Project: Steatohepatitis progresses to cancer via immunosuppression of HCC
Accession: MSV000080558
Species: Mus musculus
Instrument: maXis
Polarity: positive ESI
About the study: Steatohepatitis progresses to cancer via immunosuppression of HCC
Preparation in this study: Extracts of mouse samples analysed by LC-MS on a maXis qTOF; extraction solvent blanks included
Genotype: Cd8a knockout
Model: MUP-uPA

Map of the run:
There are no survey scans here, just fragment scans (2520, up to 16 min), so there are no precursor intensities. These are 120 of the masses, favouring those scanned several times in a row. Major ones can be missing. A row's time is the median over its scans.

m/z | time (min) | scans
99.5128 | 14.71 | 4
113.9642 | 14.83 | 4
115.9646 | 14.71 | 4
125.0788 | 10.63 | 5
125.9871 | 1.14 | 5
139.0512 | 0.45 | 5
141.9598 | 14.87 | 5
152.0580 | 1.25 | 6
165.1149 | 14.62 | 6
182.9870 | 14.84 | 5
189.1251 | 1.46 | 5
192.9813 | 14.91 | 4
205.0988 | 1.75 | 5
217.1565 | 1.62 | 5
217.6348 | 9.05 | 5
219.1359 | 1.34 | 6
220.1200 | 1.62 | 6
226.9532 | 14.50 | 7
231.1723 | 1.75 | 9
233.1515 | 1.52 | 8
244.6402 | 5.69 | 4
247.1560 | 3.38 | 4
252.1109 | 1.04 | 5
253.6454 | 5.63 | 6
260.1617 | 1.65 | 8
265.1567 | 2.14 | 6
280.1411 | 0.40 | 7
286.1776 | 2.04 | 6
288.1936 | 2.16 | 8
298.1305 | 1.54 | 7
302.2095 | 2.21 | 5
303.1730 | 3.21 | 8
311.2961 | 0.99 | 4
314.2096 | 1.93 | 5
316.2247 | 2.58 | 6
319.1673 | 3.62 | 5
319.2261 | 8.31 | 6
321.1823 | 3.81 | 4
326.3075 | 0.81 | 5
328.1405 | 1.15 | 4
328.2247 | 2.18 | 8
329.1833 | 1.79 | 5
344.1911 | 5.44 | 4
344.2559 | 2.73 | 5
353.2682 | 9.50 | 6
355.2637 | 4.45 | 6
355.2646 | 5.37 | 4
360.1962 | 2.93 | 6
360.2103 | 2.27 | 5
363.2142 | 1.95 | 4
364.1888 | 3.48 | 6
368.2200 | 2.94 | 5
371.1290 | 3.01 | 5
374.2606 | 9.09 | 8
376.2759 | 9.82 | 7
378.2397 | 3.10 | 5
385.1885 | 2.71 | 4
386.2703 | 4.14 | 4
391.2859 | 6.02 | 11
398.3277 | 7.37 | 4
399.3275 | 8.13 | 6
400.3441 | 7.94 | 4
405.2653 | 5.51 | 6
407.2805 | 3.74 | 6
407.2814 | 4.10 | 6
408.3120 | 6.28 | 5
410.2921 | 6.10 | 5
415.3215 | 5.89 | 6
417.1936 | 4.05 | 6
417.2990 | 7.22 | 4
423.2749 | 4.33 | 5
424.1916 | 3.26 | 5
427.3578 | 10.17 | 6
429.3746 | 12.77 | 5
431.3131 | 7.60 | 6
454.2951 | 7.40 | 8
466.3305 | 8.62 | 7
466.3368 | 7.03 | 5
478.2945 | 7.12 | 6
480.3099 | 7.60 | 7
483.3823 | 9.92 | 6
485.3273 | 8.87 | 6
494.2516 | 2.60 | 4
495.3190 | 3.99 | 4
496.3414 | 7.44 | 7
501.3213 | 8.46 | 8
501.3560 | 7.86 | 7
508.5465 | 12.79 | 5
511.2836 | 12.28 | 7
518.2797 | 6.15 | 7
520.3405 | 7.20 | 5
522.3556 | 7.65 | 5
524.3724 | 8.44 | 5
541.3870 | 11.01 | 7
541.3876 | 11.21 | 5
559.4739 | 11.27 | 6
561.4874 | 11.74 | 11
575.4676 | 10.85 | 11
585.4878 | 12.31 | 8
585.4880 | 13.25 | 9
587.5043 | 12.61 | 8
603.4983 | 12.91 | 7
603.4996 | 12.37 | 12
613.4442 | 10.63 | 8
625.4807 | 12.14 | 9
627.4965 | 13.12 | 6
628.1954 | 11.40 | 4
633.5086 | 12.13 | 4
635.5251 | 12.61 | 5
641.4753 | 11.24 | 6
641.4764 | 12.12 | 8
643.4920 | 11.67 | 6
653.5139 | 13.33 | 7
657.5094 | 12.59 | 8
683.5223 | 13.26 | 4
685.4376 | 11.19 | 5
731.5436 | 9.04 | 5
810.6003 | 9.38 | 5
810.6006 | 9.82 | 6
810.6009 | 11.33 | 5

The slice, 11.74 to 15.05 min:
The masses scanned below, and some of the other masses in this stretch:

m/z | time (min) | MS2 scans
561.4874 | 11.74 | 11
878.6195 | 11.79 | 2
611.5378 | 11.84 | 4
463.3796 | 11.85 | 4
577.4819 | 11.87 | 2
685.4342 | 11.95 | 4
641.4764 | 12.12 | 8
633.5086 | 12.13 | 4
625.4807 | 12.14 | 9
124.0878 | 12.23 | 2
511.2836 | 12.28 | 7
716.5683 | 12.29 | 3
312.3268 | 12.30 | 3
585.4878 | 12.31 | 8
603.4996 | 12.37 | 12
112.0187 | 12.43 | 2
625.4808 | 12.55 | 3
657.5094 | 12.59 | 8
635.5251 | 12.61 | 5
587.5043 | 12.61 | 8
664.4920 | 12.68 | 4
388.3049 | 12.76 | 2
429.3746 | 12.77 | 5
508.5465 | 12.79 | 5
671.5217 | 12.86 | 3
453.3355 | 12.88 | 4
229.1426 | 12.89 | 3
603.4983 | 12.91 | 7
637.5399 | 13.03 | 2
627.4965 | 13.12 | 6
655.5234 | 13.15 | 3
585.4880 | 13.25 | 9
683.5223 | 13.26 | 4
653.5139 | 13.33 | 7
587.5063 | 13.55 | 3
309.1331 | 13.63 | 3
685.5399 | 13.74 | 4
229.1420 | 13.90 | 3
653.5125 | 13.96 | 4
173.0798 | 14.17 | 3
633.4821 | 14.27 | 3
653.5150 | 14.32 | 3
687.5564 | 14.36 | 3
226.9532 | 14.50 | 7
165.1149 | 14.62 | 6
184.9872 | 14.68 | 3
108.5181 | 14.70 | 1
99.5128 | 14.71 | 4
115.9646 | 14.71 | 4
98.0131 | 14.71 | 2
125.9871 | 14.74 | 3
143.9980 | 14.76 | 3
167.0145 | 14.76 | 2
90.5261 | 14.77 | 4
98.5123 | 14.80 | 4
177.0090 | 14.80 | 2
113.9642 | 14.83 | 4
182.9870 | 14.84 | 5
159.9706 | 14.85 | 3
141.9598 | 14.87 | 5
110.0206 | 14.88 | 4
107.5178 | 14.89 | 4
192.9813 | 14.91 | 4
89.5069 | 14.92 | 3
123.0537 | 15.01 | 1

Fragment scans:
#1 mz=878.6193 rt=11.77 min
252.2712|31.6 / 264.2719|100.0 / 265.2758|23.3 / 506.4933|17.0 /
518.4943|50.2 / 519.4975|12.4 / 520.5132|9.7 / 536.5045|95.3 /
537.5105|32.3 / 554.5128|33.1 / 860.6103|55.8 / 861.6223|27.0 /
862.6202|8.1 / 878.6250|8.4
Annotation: Tentatively the lipid Hex2Cer 34:1;O3 (C46H87NO14, [M+H]+). (p = 0.87).
Annotated peaks: 878.6250 C46H88NO14+ (precursor); 860.6103 C46H86NO13+ (H2O lost); 554.5128 C34H68NO4+; 536.5045 C34H66NO3+; 520.5132 C34H66NO2+; 518.4943 C34H64NO2+; 506.4933 C33H64NO2+; 264.2719 C18H34N+; 252.2712 C17H34N+

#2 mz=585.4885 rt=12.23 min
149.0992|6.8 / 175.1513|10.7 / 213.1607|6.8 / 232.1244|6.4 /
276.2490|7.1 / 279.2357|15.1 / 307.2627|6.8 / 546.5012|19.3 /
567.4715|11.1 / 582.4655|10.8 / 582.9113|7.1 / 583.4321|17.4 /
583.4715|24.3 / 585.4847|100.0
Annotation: Ion formula probably C38H65O4+. A better scan would help confirm this.

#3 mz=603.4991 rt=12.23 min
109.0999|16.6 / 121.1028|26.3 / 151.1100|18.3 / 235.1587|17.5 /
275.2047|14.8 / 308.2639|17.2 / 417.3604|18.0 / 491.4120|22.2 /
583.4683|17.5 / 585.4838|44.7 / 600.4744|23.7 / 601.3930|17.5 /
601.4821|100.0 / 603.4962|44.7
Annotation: Ion formula probably C38H67O5+. (p = 0.57).
Annotated peaks: 603.4962 C38H67O5+ (precursor); 585.4838 C38H65O4+ (H2O lost); 491.4120 C31H55O4+ (C7H12O lost); 417.3604 C24H49O5+ (C14H18 lost); 275.2047 C18H27O2+; 121.1028 C9H13+; 109.0999 C8H13+
Structure candidates for C38H66O5 [M+H]+, most likely first: 1-(3-hexadecanoyl-2,4,6-trihydroxyphenyl)hexadecan-1-one, CCCCCCCCCCCCCCCC(=O)c1c(O)cc(O)c(C(=O)CCCCCCCCCCCCCCC)c1O: 0.15; CCCCCCCCCCCCCCCCCC(=O)OCCOC(=O)CCCCCCc1cc(C)c(O)c(C(C)(C)C)c1: 0.05; none of these: 0.80

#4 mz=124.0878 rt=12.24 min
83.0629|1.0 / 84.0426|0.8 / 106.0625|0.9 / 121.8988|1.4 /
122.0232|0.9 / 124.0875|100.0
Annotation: Ion formula probably C6H10N3+. A better scan would help confirm this.

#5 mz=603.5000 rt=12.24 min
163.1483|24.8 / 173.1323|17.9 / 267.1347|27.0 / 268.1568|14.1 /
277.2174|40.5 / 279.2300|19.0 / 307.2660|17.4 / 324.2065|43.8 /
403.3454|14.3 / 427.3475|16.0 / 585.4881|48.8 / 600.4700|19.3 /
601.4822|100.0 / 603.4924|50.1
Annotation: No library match. Candidate ion formulas, none certain: C33H67N2O7+ 0.32. Mass differences fit H2O to 585.4881.

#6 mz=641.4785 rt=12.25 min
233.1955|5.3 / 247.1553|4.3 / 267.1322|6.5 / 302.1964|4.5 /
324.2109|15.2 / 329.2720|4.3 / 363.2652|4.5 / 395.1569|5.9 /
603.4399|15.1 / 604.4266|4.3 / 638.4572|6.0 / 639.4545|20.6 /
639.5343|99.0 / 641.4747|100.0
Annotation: Ion formula probably C40H65O6+. A better scan would help confirm this.

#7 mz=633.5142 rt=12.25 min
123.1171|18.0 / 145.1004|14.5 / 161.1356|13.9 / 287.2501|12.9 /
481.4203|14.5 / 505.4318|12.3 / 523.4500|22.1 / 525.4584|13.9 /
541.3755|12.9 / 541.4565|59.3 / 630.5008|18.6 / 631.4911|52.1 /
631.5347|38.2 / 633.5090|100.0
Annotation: Ion formula probably C39H69O6+. A better scan would help confirm this.

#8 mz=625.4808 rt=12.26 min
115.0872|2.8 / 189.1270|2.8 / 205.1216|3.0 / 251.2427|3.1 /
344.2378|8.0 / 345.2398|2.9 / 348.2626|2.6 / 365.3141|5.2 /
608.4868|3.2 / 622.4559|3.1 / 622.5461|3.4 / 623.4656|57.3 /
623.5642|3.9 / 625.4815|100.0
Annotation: Ion formula probably C40H65O5+. A better scan would help confirm this.

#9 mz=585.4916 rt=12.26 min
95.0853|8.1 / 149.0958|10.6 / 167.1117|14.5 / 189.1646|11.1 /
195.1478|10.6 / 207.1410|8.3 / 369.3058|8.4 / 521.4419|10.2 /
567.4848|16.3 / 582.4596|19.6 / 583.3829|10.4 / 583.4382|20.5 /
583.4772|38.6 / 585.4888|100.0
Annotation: Ion formula probably C38H65O4+. A better scan would help confirm this.

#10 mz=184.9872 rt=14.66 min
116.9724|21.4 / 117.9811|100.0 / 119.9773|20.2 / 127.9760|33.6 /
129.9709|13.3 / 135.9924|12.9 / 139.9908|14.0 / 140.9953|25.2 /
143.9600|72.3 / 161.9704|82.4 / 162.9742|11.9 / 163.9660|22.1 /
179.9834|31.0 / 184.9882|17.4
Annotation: Likely inorganic or metal-containing ion. (p = 0.80)

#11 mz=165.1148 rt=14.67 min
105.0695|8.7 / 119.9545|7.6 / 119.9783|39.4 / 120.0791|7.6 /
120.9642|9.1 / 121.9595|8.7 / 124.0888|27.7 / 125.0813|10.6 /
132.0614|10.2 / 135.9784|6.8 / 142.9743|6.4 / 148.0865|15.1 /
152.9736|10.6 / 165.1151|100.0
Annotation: Ion formula probably C8H13N4+. A better scan would help confirm this.

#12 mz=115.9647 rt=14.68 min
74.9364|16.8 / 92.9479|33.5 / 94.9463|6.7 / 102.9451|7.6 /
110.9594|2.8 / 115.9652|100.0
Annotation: Likely inorganic or metal-containing ion. (p = 0.80)

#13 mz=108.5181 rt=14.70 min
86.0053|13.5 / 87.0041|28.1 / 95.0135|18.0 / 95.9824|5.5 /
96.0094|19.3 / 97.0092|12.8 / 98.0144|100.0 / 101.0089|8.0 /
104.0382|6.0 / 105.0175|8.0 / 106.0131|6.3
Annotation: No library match. No formula scored well.

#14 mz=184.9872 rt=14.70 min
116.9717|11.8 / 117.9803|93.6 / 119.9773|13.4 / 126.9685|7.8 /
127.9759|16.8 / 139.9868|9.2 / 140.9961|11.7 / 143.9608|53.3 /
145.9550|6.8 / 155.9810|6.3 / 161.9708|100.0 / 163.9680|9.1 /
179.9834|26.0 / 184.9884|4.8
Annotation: Likely inorganic or metal-containing ion. (p = 0.80)

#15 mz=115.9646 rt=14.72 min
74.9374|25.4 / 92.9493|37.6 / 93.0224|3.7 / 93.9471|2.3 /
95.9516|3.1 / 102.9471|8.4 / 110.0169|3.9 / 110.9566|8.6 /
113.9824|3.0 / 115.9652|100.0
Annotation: Likely inorganic or metal-containing ion. (p = 0.80)

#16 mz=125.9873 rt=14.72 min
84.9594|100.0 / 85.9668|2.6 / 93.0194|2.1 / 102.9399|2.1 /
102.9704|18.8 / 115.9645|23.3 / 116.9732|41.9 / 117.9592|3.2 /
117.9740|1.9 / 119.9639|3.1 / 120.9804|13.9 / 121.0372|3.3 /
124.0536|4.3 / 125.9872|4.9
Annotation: Likely inorganic or metal-containing ion. (p = 0.80)

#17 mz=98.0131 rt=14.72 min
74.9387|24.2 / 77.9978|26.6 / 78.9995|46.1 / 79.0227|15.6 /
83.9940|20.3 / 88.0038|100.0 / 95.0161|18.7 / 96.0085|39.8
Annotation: Ion formula probably C2H3F2O2+. What was isolated is the M+1 isotope of that ion.

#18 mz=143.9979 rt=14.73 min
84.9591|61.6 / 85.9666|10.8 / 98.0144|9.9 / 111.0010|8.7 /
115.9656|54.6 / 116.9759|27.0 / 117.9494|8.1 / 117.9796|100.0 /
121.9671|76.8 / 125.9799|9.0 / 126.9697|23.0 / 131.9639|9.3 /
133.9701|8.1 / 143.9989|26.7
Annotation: Likely inorganic or metal-containing ion. (p = 0.80)

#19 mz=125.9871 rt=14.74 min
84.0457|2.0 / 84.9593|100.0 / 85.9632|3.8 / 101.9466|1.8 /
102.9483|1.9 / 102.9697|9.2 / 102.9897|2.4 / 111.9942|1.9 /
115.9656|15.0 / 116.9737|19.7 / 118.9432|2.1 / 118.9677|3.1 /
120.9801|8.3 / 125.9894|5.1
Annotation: Likely inorganic or metal-containing ion. (p = 0.80)

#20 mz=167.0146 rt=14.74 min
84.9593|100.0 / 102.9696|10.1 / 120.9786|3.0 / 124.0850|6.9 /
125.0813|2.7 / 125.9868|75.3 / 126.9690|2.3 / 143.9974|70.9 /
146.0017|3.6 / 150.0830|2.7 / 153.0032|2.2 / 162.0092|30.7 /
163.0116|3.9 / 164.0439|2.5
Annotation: Likely inorganic or metal-containing ion. (p = 0.80)

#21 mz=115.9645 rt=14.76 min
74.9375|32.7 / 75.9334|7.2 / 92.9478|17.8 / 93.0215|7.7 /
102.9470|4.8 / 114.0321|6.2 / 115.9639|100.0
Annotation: Likely inorganic or metal-containing ion. A better scan would help confirm this. (p = 0.77)

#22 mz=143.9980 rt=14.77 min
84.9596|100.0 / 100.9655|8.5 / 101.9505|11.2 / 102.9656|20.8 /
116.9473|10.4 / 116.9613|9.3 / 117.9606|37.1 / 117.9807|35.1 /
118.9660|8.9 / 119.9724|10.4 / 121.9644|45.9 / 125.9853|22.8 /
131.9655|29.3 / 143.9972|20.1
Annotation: Likely inorganic or metal-containing ion. (p = 0.80)

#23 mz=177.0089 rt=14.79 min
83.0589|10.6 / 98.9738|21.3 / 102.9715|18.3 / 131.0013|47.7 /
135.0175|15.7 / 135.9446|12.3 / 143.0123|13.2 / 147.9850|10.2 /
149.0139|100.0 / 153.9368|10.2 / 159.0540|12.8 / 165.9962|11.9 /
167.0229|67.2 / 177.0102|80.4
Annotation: Likely metal adduct ion. A better scan would help confirm this. (p = 0.95)

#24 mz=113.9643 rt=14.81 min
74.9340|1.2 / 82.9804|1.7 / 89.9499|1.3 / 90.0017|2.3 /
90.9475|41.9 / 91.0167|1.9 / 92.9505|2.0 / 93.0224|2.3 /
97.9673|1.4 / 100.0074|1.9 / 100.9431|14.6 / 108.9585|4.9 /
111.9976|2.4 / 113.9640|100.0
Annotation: Probably not a sample metabolite as such: iron adduct ion, FeC2H4NO+. (p = 0.96)

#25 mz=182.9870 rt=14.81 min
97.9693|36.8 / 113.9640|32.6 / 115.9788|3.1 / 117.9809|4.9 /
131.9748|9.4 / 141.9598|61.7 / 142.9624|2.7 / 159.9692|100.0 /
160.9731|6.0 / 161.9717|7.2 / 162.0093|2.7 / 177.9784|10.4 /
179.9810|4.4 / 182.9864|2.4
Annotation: Likely inorganic or metal-containing ion. (p = 0.80)

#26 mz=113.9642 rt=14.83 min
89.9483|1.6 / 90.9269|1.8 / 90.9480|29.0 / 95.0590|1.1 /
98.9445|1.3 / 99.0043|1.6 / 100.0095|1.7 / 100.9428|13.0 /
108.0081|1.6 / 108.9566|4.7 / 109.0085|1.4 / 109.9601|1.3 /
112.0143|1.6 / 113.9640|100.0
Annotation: Probably not a sample metabolite as such: iron adduct ion, FeC2H4NO+. (p = 0.96)

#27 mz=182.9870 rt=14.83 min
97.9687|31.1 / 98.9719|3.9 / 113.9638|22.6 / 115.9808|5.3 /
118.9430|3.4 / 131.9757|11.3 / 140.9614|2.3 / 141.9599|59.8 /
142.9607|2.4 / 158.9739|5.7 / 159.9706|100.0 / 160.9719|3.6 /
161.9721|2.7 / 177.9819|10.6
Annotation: Likely inorganic or metal-containing ion. (p = 0.80)

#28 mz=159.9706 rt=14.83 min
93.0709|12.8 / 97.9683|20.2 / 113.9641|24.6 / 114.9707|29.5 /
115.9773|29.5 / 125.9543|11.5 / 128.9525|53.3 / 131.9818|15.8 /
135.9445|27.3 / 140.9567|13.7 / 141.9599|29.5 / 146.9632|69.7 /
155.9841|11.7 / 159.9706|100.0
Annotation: Likely inorganic or metal-containing ion. (p = 0.80)

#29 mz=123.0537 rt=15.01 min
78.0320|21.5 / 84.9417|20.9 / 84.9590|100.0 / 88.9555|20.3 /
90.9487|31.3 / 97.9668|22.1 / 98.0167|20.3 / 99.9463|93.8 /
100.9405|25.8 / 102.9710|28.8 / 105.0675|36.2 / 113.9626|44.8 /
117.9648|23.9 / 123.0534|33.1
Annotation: Ion formula probably C4H8N2NaO+. This ion alone may not settle the call. Some main peaks are unassigned, so the spectrum may be mixed.

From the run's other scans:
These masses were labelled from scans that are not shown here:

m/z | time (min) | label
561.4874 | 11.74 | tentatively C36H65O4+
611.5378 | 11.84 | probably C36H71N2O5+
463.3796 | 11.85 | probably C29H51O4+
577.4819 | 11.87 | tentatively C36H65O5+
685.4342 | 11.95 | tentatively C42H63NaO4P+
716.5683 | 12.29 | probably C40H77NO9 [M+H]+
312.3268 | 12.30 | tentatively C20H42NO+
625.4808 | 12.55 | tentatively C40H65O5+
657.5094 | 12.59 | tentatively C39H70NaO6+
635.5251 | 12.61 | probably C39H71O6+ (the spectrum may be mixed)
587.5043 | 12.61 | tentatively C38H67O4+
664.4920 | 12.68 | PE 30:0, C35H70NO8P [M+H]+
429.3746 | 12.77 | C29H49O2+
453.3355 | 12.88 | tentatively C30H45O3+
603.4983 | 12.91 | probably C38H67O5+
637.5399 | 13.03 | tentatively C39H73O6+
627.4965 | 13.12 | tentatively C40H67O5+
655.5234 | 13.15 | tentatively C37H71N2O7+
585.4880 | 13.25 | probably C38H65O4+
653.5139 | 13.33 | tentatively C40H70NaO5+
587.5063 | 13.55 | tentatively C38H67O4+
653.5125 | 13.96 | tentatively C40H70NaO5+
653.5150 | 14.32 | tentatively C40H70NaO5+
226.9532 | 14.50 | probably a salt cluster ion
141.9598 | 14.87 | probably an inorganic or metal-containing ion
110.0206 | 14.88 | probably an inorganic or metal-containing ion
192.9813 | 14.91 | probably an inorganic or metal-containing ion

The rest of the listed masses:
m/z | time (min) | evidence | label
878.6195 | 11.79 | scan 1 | tentatively Hex2Cer 34:1;O3, C46H87NO14 [M+H]+
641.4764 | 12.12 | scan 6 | tentatively C40H65O6+
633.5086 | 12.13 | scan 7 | tentatively C39H69O6+
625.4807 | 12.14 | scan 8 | tentatively C40H65O5+
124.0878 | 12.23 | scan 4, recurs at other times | tentatively C6H10N3+ (perhaps background, or a peak's tail)
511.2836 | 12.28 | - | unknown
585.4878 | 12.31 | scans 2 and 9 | tentatively C38H65O4+
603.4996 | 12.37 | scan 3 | tentatively C38H67O5+
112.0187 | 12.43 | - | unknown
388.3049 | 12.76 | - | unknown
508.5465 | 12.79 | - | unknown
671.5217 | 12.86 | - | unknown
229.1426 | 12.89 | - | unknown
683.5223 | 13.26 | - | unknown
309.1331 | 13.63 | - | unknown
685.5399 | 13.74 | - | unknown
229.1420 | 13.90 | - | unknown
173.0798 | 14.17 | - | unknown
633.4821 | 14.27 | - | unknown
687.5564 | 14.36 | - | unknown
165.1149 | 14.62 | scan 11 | tentatively C8H13N4+
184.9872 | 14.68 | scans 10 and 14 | probably an inorganic or metal-containing ion
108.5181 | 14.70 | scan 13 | unknown
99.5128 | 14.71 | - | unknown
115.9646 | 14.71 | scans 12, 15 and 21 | probably an inorganic or metal-containing ion
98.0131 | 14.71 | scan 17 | perhaps an isotope peak of C2H3F2O2+
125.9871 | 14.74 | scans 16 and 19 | probably an inorganic or metal-containing ion
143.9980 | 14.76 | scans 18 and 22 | probably an inorganic or metal-containing ion
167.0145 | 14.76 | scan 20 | probably an inorganic or metal-containing ion
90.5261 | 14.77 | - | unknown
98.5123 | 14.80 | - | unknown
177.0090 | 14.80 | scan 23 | probably a metal adduct ion
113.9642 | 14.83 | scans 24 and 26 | probably an iron adduct ion
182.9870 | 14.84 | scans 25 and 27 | probably an inorganic or metal-containing ion
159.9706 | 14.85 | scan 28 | probably an inorganic or metal-containing ion
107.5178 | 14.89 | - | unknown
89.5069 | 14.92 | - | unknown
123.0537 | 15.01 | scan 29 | tentatively C4H8N2NaO+ (the spectrum may be mixed)